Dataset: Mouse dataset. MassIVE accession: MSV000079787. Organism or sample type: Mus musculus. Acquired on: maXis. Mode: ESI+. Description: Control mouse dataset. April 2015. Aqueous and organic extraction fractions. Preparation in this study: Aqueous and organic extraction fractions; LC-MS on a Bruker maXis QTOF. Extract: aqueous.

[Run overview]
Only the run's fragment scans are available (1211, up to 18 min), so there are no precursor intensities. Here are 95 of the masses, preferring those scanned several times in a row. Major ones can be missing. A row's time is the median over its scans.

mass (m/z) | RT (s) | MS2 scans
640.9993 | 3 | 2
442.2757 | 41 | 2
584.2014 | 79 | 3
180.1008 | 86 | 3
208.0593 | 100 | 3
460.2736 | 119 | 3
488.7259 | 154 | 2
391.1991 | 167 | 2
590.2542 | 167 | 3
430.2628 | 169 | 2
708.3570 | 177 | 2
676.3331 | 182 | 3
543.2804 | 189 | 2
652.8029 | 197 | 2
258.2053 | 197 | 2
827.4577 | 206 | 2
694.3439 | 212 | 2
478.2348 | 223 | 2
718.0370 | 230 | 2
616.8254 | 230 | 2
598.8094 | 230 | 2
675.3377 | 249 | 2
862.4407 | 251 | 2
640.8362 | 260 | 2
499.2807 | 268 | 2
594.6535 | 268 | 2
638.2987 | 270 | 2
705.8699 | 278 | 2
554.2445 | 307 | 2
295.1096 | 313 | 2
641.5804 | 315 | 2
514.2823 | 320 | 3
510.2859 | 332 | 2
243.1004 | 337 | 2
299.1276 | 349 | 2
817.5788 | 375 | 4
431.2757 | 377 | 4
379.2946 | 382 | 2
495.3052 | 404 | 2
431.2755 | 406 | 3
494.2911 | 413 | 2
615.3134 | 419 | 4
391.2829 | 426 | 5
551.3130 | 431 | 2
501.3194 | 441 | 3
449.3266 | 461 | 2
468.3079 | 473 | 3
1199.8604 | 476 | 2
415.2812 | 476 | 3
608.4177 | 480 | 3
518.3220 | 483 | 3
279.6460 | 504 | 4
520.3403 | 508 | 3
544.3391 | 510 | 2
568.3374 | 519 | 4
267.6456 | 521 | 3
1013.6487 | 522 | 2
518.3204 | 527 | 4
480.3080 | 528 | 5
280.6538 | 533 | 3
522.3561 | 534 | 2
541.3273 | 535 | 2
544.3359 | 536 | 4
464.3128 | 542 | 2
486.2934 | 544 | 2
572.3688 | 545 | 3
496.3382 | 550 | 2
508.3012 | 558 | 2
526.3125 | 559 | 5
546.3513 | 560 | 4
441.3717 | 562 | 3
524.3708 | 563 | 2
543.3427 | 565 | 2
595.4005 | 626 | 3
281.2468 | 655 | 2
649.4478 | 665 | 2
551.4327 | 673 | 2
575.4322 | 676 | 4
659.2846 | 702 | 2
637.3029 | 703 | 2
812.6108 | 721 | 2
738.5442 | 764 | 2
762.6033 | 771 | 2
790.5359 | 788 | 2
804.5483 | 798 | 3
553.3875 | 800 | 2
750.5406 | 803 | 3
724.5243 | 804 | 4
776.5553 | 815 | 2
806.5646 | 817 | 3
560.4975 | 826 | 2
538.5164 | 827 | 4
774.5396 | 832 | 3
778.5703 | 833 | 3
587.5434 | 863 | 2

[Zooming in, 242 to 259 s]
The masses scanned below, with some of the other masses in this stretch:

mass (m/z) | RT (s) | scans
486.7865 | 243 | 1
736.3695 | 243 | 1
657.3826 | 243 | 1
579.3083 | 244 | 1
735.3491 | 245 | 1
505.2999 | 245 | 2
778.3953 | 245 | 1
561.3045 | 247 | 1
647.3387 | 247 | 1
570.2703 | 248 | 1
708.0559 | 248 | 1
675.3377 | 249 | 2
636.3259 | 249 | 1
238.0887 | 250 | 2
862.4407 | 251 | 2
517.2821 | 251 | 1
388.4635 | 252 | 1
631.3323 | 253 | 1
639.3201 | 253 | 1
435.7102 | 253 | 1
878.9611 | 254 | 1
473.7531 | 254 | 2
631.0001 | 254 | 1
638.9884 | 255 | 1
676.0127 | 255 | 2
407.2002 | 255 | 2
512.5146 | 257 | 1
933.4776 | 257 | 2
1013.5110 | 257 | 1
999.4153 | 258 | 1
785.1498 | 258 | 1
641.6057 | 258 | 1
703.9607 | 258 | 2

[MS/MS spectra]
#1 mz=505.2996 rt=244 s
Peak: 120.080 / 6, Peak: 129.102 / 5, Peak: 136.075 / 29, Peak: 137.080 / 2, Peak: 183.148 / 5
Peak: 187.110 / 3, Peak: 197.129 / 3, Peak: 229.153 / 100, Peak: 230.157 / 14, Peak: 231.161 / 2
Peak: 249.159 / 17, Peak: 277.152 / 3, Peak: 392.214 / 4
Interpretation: [M+H]+ of C26H40N4O6; a weak lead is CCC(C)C(NC(=O)C1CCCN1C(=O)C(NC(=O)C(N)Cc1ccc(O)cc1)C(C)CC)C(=O)O or something close to it.
Peak assignments:
- 249.159 C14H21N2O2+
- 229.153 C11H21N2O3+
- 183.148 C10H19N2O+
- 136.075 C8H10NO+
- 120.080 C8H10N+
Structure candidates for C26H40N4O6 [M+H]+, most likely first:
- 0.38 CCC(C)C(NC(=O)C1CCCN1C(=O)C(NC(=O)C(N)Cc1ccc(O)cc1)C(C)CC)C(=O)O
- 0.03 CCC(C)C(NC(=O)C1CCCN1C(=O)C(CC(C)C)NC(=O)C(N)Cc1ccc(O)cc1)C(=O)O (in silico)
- 0.03 CCC(C)C(NC(=O)C(N)Cc1ccc(O)cc1)C(=O)N1CCCC1C(=O)NC(CC(C)C)C(=O)O (in silico)
- 0.56 none of these

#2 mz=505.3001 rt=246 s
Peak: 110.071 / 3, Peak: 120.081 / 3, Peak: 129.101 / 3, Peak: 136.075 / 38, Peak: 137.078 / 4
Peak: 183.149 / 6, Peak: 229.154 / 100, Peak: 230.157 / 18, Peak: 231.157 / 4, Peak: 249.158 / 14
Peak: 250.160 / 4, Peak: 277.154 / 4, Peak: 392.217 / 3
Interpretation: [M+H]+ of C26H40N4O6; a weak lead is CCC(C)C(NC(=O)C1CCCN1C(=O)C(NC(=O)C(N)Cc1ccc(O)cc1)C(C)CC)C(=O)O or something close to it.
Peak assignments:
- 277.154 C15H21N2O3+
- 249.158 C14H21N2O2+
- 229.154 C11H21N2O3+
- 183.149 C10H19N2O+
- 136.075 C8H10NO+
Structure candidates for C26H40N4O6 [M+H]+, most likely first:
- 0.38 CCC(C)C(NC(=O)C1CCCN1C(=O)C(NC(=O)C(N)Cc1ccc(O)cc1)C(C)CC)C(=O)O
- 0.03 CCC(C)C(NC(=O)C1CCCN1C(=O)C(CC(C)C)NC(=O)C(N)Cc1ccc(O)cc1)C(=O)O (in silico)
- 0.03 CCC(C)C(NC(=O)C(N)Cc1ccc(O)cc1)C(=O)N1CCCC1C(=O)NC(CC(C)C)C(=O)O (in silico)
- 0.56 none of these

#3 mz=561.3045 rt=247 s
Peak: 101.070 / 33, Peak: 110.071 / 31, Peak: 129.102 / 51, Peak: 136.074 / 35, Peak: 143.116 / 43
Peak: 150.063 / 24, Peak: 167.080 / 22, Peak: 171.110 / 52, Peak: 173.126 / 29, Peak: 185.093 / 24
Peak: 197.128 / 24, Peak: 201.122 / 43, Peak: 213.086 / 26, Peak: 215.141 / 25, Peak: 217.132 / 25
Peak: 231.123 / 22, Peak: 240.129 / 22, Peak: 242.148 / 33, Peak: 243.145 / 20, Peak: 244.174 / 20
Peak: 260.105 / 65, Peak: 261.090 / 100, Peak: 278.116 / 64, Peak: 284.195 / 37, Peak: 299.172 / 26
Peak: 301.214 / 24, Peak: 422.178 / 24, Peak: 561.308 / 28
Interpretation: Ion formula probably C24H45N6O7S+.
Peak assignments:
- 561.308 C24H45N6O7S+ precursor
- 243.145 C10H19N4O3+
- 240.129 C6H18N5O5+
- 217.132 C13H17N2O+
- 215.141 C13H17N3+•
- 213.086 C9H13N2O4+
- 197.128 C10H17N2O2+
- 185.093 C11H11N3+•
- 110.071 C5H8N3+
- 101.070 C4H9N2O+
Structure candidates for C24H44N6O7S [M+H]+, most likely first:
- 0.23 CCC(C)C(NC(=O)C(C)NC(=O)C(N)C(C)C)C(=O)NC(CCC(N)=O)C(=O)NC(CCSC)C(=O)O
- 0.03 CCC(C)C(NC(=O)C(C)NC(=O)CN)C(=O)NCC(=O)NC(CC(C)C)C(=O)NC(CCSC)C(=O)O
- 0.74 none of these

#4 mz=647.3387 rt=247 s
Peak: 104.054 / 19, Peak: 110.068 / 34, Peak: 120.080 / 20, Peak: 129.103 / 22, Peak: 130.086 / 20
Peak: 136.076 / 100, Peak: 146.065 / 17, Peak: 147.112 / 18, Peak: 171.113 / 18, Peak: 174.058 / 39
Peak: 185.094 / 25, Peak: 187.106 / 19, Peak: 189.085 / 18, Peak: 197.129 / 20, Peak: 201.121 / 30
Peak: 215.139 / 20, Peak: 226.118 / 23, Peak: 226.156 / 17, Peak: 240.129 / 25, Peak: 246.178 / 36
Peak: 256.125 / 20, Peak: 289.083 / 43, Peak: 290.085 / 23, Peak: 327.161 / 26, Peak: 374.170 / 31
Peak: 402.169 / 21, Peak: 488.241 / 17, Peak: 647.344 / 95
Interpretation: Fragments with one fitting formula: 147.112 C6H15N2O2+, 136.076 C8H10NO+, 120.080 C8H10N+. Often a marker: 136.076 (tyrosine immonium), 120.080 (phenylalanine immonium); isomers are possible. Formula: undetermined. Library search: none.

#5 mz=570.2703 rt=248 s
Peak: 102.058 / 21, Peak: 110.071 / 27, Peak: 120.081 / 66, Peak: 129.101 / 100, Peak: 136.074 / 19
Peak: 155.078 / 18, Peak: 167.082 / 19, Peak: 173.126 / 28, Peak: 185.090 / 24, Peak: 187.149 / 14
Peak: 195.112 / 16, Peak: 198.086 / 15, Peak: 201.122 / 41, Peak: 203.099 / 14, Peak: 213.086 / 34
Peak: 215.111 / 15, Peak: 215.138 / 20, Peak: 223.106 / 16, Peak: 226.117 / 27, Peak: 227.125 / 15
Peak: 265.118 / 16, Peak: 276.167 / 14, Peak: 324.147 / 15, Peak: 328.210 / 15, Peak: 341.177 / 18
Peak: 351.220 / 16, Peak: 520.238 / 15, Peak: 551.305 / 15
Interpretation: Fragments with one fitting formula: 120.081 C8H10N+, 110.071 C5H8N3+. Often a marker: 120.081 (phenylalanine immonium), 110.071 (histidine immonium); isomers are possible. Formula: undetermined. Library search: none.

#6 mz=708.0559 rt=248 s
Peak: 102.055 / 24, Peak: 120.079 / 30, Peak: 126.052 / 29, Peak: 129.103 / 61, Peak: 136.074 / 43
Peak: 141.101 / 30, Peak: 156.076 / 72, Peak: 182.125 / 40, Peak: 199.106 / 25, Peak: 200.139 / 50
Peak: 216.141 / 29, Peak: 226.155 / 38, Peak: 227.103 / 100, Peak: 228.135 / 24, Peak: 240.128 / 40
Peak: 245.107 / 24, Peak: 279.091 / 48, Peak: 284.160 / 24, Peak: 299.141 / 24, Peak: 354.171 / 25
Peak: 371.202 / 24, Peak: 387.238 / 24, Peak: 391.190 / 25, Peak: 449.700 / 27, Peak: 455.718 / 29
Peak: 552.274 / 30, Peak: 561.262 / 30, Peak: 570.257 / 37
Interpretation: Fragments with one fitting formula: 156.076 C6H10N3O2+, 102.055 C4H8NO2+. Formula: undetermined. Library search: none.

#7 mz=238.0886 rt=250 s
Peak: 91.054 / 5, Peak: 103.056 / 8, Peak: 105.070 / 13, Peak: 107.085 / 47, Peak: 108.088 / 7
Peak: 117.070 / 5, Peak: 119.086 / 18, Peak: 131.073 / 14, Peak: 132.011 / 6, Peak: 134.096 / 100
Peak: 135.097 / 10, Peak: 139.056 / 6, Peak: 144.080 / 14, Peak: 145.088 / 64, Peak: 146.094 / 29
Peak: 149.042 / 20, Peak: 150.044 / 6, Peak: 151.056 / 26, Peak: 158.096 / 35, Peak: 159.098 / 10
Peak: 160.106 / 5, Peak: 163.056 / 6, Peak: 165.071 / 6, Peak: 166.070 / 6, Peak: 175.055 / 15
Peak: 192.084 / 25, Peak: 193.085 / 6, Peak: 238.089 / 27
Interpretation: C12H16NO2S+; most likely C12H15NO2S as [M+H]+. No structure assigned. Likely class: Carboxylic acids and derivatives.
Peak assignments:
- 238.089 C12H16NO2S+ precursor
- 192.084 C11H14NS+
- 163.056 C10H11S+
- 158.096 C11H12N+
- 151.056 C9H11S+
- 149.042 C9H9S+
- 145.088 C10H11N+•
- 144.080 C10H10N+
- 139.056 C8H11S+
- 134.096 C9H12N+
- 132.011 C4H6NO2S+
- 131.073 C9H9N+•
- 119.086 C9H11+
- 117.070 C9H9+
- 107.085 C8H11+
- 105.070 C8H9+
- 91.054 C7H7+
Structure candidates for C12H15NO2S [M+H]+, most likely first:
- 0.16 2-(3,4-dimethylphenyl)-1,3-thiazolidine-4-carboxylic acid, Cc1ccc(C2NC(C(=O)O)CS2)cc1C
- 0.16 2-(3,5-dimethylphenyl)-1,3-thiazolidine-4-carboxylic acid, Cc1cc(C)cc(C2NC(C(=O)O)CS2)c1
- 0.68 none of these

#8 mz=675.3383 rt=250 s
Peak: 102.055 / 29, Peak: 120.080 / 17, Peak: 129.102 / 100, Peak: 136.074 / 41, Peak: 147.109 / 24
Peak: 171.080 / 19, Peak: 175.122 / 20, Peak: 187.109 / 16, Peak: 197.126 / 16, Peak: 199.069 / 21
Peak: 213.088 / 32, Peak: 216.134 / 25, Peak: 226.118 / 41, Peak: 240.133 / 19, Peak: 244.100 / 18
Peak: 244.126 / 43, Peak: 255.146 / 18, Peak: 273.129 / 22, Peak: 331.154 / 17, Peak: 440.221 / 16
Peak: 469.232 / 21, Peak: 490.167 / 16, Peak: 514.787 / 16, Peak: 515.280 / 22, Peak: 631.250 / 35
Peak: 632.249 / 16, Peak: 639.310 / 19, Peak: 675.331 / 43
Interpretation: Fragments with one fitting formula: 120.080 C8H10N+, 102.055 C4H8NO2+. Often a marker: 120.080 (phenylalanine immonium); isomers are possible. Formula: undetermined. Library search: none.

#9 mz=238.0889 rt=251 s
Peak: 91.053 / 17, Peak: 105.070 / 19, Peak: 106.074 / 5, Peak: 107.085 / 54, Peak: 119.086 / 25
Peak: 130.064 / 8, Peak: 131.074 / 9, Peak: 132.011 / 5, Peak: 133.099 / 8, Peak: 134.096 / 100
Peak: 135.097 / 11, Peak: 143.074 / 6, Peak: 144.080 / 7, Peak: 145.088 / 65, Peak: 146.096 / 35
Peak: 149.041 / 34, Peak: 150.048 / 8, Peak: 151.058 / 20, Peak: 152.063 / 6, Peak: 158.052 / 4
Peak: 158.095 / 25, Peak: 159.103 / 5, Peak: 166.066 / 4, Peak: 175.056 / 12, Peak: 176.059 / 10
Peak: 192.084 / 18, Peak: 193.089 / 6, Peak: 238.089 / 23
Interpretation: C12H16NO2S+; most likely C12H15NO2S as [M+H]+. No structure assigned. Likely class: Carboxylic acids and derivatives.
Peak assignments:
- 238.089 C12H16NO2S+ precursor
- 192.084 C11H14NS+
- 175.056 C11H11S+
- 158.095 C11H12N+
- 151.058 C9H11S+
- 149.041 C9H9S+
- 146.096 C10H12N+
- 145.088 C10H11N+•
- 144.080 C10H10N+
- 134.096 C9H12N+
- 132.011 C4H6NO2S+
- 130.064 C9H8N+
- 119.086 C9H11+
- 107.085 C8H11+
- 105.070 C8H9+
- 91.053 C7H7+
Structure candidates for C12H15NO2S [M+H]+, most likely first:
- 0.16 2-(3,4-dimethylphenyl)-1,3-thiazolidine-4-carboxylic acid, Cc1ccc(C2NC(C(=O)O)CS2)cc1C
- 0.16 2-(3,5-dimethylphenyl)-1,3-thiazolidine-4-carboxylic acid, Cc1cc(C)cc(C2NC(C(=O)O)CS2)c1
- 0.68 none of these

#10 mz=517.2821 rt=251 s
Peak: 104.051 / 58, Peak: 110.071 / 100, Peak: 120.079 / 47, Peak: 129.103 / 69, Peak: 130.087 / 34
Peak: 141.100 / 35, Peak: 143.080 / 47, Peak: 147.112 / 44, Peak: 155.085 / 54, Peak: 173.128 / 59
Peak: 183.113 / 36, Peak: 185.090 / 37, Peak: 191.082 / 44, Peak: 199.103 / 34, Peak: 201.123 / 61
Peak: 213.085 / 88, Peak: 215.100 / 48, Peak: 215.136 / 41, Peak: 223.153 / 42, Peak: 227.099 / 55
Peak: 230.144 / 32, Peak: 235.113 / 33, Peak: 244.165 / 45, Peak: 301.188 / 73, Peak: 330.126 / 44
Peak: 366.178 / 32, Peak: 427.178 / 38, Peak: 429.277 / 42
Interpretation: Fragments with one fitting formula: 155.085 C12H11+, 147.112 C6H15N2O2+, 110.071 C5H8N3+. Often a marker: 110.071 (histidine immonium); isomers are possible. Formula: undetermined. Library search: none.

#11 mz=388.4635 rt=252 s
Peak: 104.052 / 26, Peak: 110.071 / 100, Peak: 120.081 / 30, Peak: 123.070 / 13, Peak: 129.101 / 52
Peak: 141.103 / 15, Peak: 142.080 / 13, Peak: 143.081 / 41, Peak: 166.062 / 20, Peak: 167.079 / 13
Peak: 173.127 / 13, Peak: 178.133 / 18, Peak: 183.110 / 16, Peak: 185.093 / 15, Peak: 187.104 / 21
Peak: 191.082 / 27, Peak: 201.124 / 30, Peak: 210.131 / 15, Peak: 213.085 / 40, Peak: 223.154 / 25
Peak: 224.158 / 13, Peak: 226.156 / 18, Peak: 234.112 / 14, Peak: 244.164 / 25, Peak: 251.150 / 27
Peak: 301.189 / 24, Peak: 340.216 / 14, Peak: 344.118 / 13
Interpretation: Fragments with one fitting formula: 143.081 C6H11N2O2+, 141.103 C7H13N2O+, 120.081 C8H10N+. Often a marker: 120.081 (phenylalanine immonium); isomers are possible. Formula: undetermined. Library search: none.

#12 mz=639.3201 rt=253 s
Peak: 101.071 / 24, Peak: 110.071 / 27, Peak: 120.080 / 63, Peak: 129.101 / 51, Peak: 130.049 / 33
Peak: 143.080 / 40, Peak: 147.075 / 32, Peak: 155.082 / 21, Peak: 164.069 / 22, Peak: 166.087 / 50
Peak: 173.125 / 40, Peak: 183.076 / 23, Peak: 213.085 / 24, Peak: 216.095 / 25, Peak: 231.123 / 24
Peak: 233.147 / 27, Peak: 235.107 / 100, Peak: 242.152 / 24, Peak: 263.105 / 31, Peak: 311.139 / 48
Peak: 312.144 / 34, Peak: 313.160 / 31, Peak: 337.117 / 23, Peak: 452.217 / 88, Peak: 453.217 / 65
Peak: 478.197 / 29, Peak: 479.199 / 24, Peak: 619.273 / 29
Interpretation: Fragments with one fitting formula: 130.049 C5H8NO3+, 101.071 C4H9N2O+. Formula: undetermined. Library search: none.

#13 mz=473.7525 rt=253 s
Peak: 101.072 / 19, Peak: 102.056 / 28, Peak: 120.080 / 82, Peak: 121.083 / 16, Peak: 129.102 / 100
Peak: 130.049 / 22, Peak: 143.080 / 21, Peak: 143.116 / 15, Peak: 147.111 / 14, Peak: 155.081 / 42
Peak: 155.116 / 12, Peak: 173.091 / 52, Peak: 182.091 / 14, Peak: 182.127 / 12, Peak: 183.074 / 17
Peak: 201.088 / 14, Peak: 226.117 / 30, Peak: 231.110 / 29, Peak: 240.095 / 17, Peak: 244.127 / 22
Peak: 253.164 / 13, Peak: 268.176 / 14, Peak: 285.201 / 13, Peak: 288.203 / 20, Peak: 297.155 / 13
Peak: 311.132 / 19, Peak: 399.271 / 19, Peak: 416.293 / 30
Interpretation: Fragments with one fitting formula: 130.049 C5H8NO3+, 102.056 C4H8NO2+. Formula: undetermined. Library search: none.

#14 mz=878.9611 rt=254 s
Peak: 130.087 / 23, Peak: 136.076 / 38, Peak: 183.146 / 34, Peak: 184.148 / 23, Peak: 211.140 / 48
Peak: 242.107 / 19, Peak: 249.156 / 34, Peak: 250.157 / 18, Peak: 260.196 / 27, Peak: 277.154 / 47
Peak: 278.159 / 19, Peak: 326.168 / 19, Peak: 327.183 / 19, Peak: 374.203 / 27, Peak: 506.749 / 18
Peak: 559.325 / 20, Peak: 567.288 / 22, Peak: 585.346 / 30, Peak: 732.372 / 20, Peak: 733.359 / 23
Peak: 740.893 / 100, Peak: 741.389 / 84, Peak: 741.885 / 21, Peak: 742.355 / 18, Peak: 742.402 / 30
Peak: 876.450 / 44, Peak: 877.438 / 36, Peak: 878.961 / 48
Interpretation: Fragments with one fitting formula: 136.076 C8H10NO+, 130.087 C6H12NO2+. Often a marker: 136.076 (tyrosine immonium); isomers are possible. Formula: undetermined. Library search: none.

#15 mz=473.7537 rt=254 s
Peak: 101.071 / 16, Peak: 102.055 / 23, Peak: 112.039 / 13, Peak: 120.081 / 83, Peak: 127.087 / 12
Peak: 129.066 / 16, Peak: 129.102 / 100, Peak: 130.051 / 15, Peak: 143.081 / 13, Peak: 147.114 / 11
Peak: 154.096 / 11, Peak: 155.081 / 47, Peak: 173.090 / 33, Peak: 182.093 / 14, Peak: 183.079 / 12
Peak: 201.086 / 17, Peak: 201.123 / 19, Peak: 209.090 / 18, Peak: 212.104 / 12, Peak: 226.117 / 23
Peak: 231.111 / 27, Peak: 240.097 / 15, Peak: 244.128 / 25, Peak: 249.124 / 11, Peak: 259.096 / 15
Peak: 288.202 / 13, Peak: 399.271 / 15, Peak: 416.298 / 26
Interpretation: Fragments with one fitting formula: 154.096 C7H12N3O+, 143.081 C6H11N2O2+, 127.087 C6H11N2O+, 120.081 C8H10N+, 112.039 C5H6NO2+, 102.055 C4H8NO2+, 101.071 C4H9N2O+. Often a marker: 120.081 (phenylalanine immonium); isomers are possible. Formula: undetermined. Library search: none.

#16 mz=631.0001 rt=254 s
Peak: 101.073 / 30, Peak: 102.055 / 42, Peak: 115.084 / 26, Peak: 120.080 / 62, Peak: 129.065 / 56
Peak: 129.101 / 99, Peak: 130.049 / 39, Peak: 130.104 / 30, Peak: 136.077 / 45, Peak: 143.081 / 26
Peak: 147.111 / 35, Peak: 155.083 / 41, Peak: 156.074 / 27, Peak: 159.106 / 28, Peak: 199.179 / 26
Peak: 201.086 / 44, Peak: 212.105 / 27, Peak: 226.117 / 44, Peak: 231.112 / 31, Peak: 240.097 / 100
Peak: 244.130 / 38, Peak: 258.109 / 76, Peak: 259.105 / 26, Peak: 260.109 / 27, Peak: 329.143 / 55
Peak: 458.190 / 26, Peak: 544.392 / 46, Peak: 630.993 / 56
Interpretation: Fragments with one fitting formula: 143.081 C6H11N2O2+, 130.049 C5H8NO3+, 129.065 C5H9N2O2+, 120.080 C8H10N+, 102.055 C4H8NO2+. Often a marker: 120.080 (phenylalanine immonium); isomers are possible. Formula: undetermined. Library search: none.

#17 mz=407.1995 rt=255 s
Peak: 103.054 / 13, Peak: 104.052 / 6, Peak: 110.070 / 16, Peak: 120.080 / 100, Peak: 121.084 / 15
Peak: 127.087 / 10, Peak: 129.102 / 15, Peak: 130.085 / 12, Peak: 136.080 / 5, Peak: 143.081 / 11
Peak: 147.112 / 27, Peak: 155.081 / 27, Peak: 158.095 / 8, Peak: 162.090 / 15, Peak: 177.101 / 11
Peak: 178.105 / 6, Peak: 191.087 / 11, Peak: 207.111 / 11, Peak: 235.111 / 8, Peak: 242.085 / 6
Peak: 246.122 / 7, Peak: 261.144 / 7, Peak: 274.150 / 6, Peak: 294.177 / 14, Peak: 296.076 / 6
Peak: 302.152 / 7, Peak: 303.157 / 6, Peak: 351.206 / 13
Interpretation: Fragments with one fitting formula: 147.112 C6H15N2O2+, 127.087 C6H11N2O+, 120.080 C8H10N+, 103.054 C8H7+. Often a marker: 120.080 (phenylalanine immonium); isomers are possible. Formula: undetermined. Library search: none.

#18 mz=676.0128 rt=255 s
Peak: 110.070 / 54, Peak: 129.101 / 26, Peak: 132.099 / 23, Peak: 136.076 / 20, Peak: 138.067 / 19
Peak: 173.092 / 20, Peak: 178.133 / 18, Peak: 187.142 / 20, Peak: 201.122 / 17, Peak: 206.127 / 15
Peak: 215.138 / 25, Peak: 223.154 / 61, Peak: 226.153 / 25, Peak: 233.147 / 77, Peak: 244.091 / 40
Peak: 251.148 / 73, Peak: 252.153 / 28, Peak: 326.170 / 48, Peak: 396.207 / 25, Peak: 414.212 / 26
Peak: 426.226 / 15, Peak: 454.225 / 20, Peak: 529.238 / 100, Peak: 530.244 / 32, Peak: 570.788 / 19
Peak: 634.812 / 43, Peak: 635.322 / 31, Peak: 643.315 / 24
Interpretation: Fragments with one fitting formula: 136.076 C8H10NO+, 110.070 C5H8N3+. Often a marker: 136.076 (tyrosine immonium), 110.070 (histidine immonium); isomers are possible. Formula: undetermined. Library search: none.

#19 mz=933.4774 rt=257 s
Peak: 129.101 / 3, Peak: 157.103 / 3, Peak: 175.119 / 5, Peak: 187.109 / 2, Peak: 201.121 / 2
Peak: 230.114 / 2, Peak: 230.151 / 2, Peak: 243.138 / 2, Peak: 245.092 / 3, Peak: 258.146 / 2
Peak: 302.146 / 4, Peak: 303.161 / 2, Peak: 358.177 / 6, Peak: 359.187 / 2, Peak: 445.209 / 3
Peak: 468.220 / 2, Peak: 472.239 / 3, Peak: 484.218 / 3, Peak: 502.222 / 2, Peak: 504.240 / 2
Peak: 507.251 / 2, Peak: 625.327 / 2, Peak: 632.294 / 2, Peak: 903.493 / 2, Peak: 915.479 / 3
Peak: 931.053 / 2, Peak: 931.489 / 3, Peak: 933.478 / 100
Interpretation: Ion formula probably C46H65N10O11+. Another ion of the same compound would help confirm this.
Peak assignments:
- 933.478 C46H65N10O11+ precursor
- 258.146 C12H16N7+
- 245.092 C13H13N2O3+
- 243.138 C16H19O2+
- 187.109 C11H13N3+•
- 175.119 C6H15N4O2+

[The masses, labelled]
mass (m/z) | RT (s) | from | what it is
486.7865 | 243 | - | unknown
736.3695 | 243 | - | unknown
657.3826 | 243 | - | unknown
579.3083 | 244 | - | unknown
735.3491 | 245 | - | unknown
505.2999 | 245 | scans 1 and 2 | tentatively CCC(C)C(NC(=O)C1CCCN1C(=O)C(NC(=O)C(N)Cc1ccc(O)cc1)C(C)CC)C(=O)O or an isomer, C26H40N4O6 [M+H]+
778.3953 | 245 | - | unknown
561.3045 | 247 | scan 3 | tentatively C24H45N6O7S+
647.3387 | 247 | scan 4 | unknown
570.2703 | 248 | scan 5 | unknown
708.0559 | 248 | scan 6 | unknown
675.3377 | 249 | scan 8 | unknown
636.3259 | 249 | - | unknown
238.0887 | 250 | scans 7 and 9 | probably C12H15NO2S [M+H]+
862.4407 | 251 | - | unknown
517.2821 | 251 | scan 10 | unknown
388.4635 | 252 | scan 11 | unknown
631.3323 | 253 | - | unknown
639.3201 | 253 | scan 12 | unknown
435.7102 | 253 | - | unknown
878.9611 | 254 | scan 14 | unknown
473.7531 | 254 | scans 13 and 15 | unknown
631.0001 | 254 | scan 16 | unknown
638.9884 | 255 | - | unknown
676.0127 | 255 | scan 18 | unknown
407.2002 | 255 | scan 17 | unknown
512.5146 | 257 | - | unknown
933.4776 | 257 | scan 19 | tentatively C46H65N10O11+
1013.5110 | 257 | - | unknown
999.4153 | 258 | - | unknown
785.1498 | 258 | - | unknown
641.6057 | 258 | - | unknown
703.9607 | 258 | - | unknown